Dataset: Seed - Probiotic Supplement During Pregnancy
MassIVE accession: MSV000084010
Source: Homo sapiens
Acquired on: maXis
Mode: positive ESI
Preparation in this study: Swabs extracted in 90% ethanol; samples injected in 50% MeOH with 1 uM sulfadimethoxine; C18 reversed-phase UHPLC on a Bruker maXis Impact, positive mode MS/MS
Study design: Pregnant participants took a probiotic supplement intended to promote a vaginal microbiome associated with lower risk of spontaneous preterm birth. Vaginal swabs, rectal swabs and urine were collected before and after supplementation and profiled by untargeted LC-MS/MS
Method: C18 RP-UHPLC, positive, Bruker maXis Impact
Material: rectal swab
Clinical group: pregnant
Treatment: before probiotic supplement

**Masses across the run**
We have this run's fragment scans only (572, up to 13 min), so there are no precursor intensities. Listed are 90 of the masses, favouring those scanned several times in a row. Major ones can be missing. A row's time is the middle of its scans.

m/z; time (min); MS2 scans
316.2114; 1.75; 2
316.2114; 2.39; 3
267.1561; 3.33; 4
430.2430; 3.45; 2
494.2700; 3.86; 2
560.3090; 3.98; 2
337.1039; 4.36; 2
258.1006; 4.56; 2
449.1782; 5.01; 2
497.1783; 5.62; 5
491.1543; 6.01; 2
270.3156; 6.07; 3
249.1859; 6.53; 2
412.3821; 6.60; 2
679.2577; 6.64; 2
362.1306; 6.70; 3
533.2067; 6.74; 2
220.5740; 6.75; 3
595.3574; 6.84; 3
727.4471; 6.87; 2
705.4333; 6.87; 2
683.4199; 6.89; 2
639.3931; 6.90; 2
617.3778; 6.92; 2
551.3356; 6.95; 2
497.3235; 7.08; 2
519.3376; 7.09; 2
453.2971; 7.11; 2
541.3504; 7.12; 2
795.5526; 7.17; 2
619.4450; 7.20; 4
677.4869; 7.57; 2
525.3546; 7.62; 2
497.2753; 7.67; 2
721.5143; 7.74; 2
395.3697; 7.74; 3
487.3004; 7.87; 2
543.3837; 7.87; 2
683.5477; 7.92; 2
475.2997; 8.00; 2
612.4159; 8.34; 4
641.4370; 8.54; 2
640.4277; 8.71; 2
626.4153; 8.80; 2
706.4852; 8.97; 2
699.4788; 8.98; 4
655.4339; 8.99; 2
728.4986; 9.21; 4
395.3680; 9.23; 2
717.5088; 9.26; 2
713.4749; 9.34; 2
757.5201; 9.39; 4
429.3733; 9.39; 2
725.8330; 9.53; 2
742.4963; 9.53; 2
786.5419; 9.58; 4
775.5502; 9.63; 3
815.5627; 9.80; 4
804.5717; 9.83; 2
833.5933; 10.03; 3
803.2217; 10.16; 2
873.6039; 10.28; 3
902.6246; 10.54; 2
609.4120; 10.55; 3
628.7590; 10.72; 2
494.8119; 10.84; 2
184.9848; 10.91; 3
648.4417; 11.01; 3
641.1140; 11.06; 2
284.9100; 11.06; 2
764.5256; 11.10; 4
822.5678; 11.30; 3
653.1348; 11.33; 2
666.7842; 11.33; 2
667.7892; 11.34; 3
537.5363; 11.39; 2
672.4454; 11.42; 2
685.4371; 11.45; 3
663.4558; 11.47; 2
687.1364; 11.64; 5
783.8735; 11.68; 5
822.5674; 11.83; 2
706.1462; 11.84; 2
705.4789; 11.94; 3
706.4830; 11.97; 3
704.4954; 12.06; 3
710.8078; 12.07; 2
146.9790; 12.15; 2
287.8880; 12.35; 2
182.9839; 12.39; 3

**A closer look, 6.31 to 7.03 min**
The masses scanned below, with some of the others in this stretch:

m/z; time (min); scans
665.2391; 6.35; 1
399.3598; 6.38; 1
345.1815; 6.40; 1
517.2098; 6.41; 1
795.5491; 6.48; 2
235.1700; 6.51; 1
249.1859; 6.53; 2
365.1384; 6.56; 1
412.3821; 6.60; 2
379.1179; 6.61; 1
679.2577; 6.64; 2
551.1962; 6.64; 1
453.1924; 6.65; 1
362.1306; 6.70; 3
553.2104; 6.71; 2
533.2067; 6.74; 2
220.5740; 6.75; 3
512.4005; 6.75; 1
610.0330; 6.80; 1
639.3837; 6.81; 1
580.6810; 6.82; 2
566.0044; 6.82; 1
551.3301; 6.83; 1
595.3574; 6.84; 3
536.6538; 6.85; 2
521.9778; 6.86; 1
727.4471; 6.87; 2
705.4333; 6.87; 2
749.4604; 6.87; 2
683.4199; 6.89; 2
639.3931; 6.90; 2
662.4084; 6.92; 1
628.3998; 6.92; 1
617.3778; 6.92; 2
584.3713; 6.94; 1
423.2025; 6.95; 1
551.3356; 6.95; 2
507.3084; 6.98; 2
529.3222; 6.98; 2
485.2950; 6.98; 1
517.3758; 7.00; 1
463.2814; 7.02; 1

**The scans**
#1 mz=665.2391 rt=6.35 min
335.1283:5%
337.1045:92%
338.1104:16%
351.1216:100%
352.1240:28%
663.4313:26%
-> Tentative formulas, best first: C39H37O10+ 0.21.

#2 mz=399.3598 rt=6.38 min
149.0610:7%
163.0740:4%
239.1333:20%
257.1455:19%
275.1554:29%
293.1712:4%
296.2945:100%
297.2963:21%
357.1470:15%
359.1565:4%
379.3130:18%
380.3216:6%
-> [M+H]+ of C23H46N2O3; a weak lead is pendecamaine, CCCCCCCCCCCCCCCC(=O)NCCC[N+](C)(C)CC(=O)[O-] or something close to it. Some main peaks are unassigned, so the spectrum may be mixed.

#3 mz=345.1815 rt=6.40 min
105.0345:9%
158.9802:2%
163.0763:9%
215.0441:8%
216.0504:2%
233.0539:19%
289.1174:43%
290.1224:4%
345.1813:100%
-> Ion C15H31NaO5P+, likely [M+Na]+ of C15H31O5P; structure open. Estimated probability 0.73. Class: Organic phosphonic acids and derivatives. This scan alone may not settle the call.
Peak formulas, by exact mass:
  345.1813: C15H31NaO5P+ precursor
  289.1174: C11H23NaO5P+ (C4H8 lost)
  233.0539: C7H15NaO5P+
  215.0441: C7H13NaO4P+
  163.0763: C10H11O2+
  158.9802: C3H5NaO4P+
  105.0345: C7H5O+
Structure candidates for C15H31O5P [M+Na]+, most likely first:
  butyl 3-dibutoxyphosphorylpropanoate, CCCCOC(=O)CCP(=O)(OCCCC)OCCCC (0.33)
  butyl 2-dibutoxyphosphorylpropanoate, CCCCOC(=O)C(C)P(=O)(OCCCC)OCCCC (0.05)
  not listed (0.62)

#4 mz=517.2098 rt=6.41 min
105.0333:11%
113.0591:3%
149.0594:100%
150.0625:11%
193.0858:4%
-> Ion formula probably C27H33O10+. Estimated probability 0.90.
Peak formulas, by exact mass:
  193.0858: C11H13O3+
  149.0594: C9H9O2+
  105.0333: C7H5O+

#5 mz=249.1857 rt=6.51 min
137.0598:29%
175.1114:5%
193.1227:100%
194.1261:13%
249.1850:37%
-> Likely 3',5'-Bis(tert-butyl)-4'-hydroxyacetophenone, CC(=O)c1cc(C(C)(C)C)c(O)c(C(C)(C)C)c1 (C16H24O2, [M+H]+). Estimated probability 0.86.
Peak formulas, by exact mass:
  249.1850: C16H25O2+ precursor
  193.1227: C12H17O2+ (*c1cc(C(C)=O)cc(C(C)(C)C)c1O)
  175.1114: C12H15O+ (C4H10O lost)
  137.0598: C8H9O2+
Structure candidates for C16H24O2 [M+H]+, most likely first:
  3',5'-Bis(tert-butyl)-4'-hydroxyacetophenone, CC(=O)c1cc(C(C)(C)C)c(O)c(C(C)(C)C)c1 (0.86)
  1-(3,5-dibutyl-4-hydroxyphenyl)ethanone, CCCCc1cc(C(C)=O)cc(CCCC)c1O (0.04)
  not listed (0.10)

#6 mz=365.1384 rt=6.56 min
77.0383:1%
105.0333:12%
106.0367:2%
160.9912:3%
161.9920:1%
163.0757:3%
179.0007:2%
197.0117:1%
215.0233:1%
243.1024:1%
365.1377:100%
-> Tentatively Di(propylene glycol) dibenzoate, CC(COCC(C)OC(=O)c1ccccc1)OC(=O)c1ccccc1 (C20H22O5, [M+Na]+). Estimated probability 0.54. Class: Benzene and substituted derivatives.
Peak formulas, by exact mass:
  365.1377: C20H22NaO5+ precursor
  163.0757: C10H11O2+
  105.0333: C7H5O+
  77.0383: C6H5+
Structure candidates for C20H22O5 [M+Na]+, most likely first:
  Di(propylene glycol) dibenzoate, CC(COCC(C)OC(=O)c1ccccc1)OC(=O)c1ccccc1 (0.54)
  2-(2-benzoyloxypropoxy)propyl benzoate, CC(COC(=O)c1ccccc1)OCC(C)OC(=O)c1ccccc1 (0.16)
  2-(1-benzoyloxypropan-2-yloxy)propyl benzoate, CC(COC(=O)c1ccccc1)OC(C)COC(=O)c1ccccc1 (0.07)
  not listed (0.23)

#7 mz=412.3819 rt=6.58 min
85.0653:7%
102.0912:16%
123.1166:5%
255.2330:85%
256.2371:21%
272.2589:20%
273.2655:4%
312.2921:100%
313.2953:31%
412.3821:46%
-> Ion C25H50NO3+, likely [M+H]+ of C25H49NO3; structure open. This scan alone may not settle the call. Estimated probability 0.74.
Peak formulas, by exact mass:
  412.3821: C25H50NO3+ precursor
  312.2921: C19H38NO2+
  272.2589: C16H34NO2+
  255.2330: C16H31O2+
  123.1166: C9H15+
  102.0912: C5H12NO+
  85.0653: C5H9O+
Structure candidates for C25H49NO3 [M+H]+, most likely first:
  CCCCCCCCCCCCCC(=O)OCCN1C(C)(C)CC(O)CC1(C)C (in silico) (0.16)
  not listed (0.84)

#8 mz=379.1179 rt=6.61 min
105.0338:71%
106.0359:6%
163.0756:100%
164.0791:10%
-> Ion C20H20NaO6+, likely [M+Na]+ of C20H20O6; structure open. Estimated probability 0.75. Class: Benzene and substituted derivatives. This scan alone may not settle the call.
Peak formulas, by exact mass:
  163.0756: C10H11O2+
  105.0338: C7H5O+

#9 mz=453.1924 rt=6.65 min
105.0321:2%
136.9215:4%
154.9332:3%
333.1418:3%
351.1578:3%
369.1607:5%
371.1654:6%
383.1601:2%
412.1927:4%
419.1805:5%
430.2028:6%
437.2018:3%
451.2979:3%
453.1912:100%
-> Ion formula probably C24H30NaO7+. This scan alone may not settle the call.

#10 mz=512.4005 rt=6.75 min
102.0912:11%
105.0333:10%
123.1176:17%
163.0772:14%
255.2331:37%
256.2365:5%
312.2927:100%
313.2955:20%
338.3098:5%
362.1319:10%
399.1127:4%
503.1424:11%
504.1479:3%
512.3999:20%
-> Ion formula probably C29H54NO6+. This scan alone may not settle the call. Estimated probability 0.58.
Peak formulas, by exact mass:
  512.3999: C29H54NO6+ precursor
  338.3098: C21H40NO2+
  312.2927: C19H38NO2+
  255.2331: C16H31O2+
  163.0772: C10H11O2+
  123.1176: C9H15+
  105.0333: C7H5O+
  102.0912: C5H12NO+

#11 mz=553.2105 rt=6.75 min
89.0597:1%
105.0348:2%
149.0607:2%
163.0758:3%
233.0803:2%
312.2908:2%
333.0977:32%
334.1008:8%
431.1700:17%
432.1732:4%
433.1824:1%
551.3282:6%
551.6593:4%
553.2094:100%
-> Ion formula probably C28H34NaO10+. This scan alone may not settle the call. Estimated probability 0.69.
Peak formulas, by exact mass:
  553.2094: C28H34NaO10+ precursor
  163.0758: C10H11O2+
  149.0607: C9H9O2+
  105.0348: C7H5O+
  89.0597: C4H9O2+
Structure candidates for C28H34O10 [M+Na]+, most likely first:
  bis[2-(2-benzoyloxyethoxy)ethyl] hexanedioate, O=C(CCCCC(=O)OCCOCCOC(=O)c1ccccc1)OCCOCCOC(=O)c1ccccc1 (0.34)
  not listed (0.66)

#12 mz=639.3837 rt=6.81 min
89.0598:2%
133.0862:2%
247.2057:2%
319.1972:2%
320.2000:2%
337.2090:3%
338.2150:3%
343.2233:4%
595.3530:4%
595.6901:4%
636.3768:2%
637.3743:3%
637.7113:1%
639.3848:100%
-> Small ions: 89.0598 C4H9O2+. Commonly read as 89.0598 (polyethylene glycol unit), though other structures fit.

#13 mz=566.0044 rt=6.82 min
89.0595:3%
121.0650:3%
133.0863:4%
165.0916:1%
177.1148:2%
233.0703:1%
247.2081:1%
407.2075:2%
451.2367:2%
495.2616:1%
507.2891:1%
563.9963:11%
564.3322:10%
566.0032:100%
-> Small ions: 89.0595 C4H9O2+. Commonly read as 89.0595 (polyethylene glycol unit), though other structures fit.

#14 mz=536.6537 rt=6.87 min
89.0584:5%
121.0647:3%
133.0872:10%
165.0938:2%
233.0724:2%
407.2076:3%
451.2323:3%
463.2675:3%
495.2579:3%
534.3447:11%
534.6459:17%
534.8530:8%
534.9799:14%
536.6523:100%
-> Small ions: 89.0584 C4H9O2+. Commonly read as 89.0584 (polyethylene glycol unit), though other structures fit.

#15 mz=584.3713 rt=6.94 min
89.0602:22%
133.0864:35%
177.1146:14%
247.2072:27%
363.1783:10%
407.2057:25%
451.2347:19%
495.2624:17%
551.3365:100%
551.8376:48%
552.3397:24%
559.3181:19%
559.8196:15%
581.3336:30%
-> Small ions: 89.0602 C4H9O2+. Commonly read as 89.0602 (polyethylene glycol unit), though other structures fit.

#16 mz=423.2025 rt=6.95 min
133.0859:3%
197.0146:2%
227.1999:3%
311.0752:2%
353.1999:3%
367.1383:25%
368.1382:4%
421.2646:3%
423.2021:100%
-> Losses from the precursor: C4H8 to 367.1383. Tentative formulas, best first: C22H31O8+ 0.50. If right, neutral C22H30O8, [M+H]+. If C22H31O8+: assigned product ions: 367.1383 C18H23O8+, 353.1999 C19H29O6+, 311.0752 C14H15O8+, 227.1999 C14H27O2+, 133.0859 C6H13O3+.

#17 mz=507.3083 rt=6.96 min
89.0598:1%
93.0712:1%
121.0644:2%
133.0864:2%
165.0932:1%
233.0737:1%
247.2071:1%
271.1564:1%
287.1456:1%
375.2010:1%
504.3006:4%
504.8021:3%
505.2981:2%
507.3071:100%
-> Small ions: 93.0712 C7H9+, 89.0598 C4H9O2+. Commonly read as 89.0598 (polyethylene glycol unit), though other structures fit.

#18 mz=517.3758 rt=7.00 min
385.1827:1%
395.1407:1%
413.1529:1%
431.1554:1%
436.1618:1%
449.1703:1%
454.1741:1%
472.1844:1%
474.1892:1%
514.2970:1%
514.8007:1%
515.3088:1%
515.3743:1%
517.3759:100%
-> Ion formula probably C26H54NaO8+. This scan alone may not settle the call.

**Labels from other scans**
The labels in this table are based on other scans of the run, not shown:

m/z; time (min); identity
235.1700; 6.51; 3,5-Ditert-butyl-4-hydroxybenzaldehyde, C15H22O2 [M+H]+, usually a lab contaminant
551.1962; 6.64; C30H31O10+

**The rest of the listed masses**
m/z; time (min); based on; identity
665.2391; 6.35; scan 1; no label
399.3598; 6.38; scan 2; tentatively pendecamaine or an isomer, C23H46N2O3 [M+H]+ (the spectrum may be mixed), usually a lab contaminant
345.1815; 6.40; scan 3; probably C15H31O5P [M+Na]+
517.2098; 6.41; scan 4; tentatively C27H33O10+
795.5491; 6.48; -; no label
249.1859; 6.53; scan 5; likely 3',5'-Bis(tert-butyl)-4'-hydroxyacetophenone, C16H24O2 [M+H]+, usually a lab contaminant
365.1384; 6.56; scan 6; tentatively Di(propylene glycol) dibenzoate, C20H22O5 [M+Na]+, usually a lab contaminant
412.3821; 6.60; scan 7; probably C25H49NO3 [M+H]+
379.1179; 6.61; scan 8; probably C20H20O6 [M+Na]+
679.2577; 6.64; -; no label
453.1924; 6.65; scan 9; tentatively C24H30NaO7+
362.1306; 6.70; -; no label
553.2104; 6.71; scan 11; tentatively C28H34NaO10+
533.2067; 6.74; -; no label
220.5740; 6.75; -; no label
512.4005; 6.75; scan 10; tentatively C29H54NO6+
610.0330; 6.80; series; likely an ethoxylated polymer, one of a series 44.026 Da apart in neutral mass
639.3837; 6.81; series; likely an ethoxylated polymer, one of a series 44.026 Da apart in neutral mass
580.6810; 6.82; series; likely an ethoxylated polymer, one of a series 44.026 Da apart in neutral mass
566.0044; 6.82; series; likely an ethoxylated polymer, one of a series 44.026 Da apart in neutral mass
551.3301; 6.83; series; likely an ethoxylated polymer, one of a series 44.026 Da apart in neutral mass
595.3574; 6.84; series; likely an ethoxylated polymer, one of a series 44.026 Da apart in neutral mass
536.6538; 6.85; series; likely an ethoxylated polymer, one of a series 44.026 Da apart in neutral mass
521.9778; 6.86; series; likely an ethoxylated polymer, one of a series 44.026 Da apart in neutral mass
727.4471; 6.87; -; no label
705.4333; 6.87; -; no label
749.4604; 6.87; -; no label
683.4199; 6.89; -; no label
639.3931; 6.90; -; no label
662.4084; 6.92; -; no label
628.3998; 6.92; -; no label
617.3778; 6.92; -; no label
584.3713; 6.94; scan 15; no label
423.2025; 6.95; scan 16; no label
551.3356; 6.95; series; likely an ethoxylated polymer, one of a series 44.026 Da apart in neutral mass
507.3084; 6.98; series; likely an ethoxylated polymer, one of a series 44.026 Da apart in neutral mass
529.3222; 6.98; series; likely an ethoxylated polymer, one of a series 44.026 Da apart in neutral mass
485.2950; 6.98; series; likely an ethoxylated polymer, one of a series 44.026 Da apart in neutral mass
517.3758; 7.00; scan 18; tentatively C26H54NaO8+
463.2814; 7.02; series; likely an ethoxylated polymer, one of a series 44.026 Da apart in neutral mass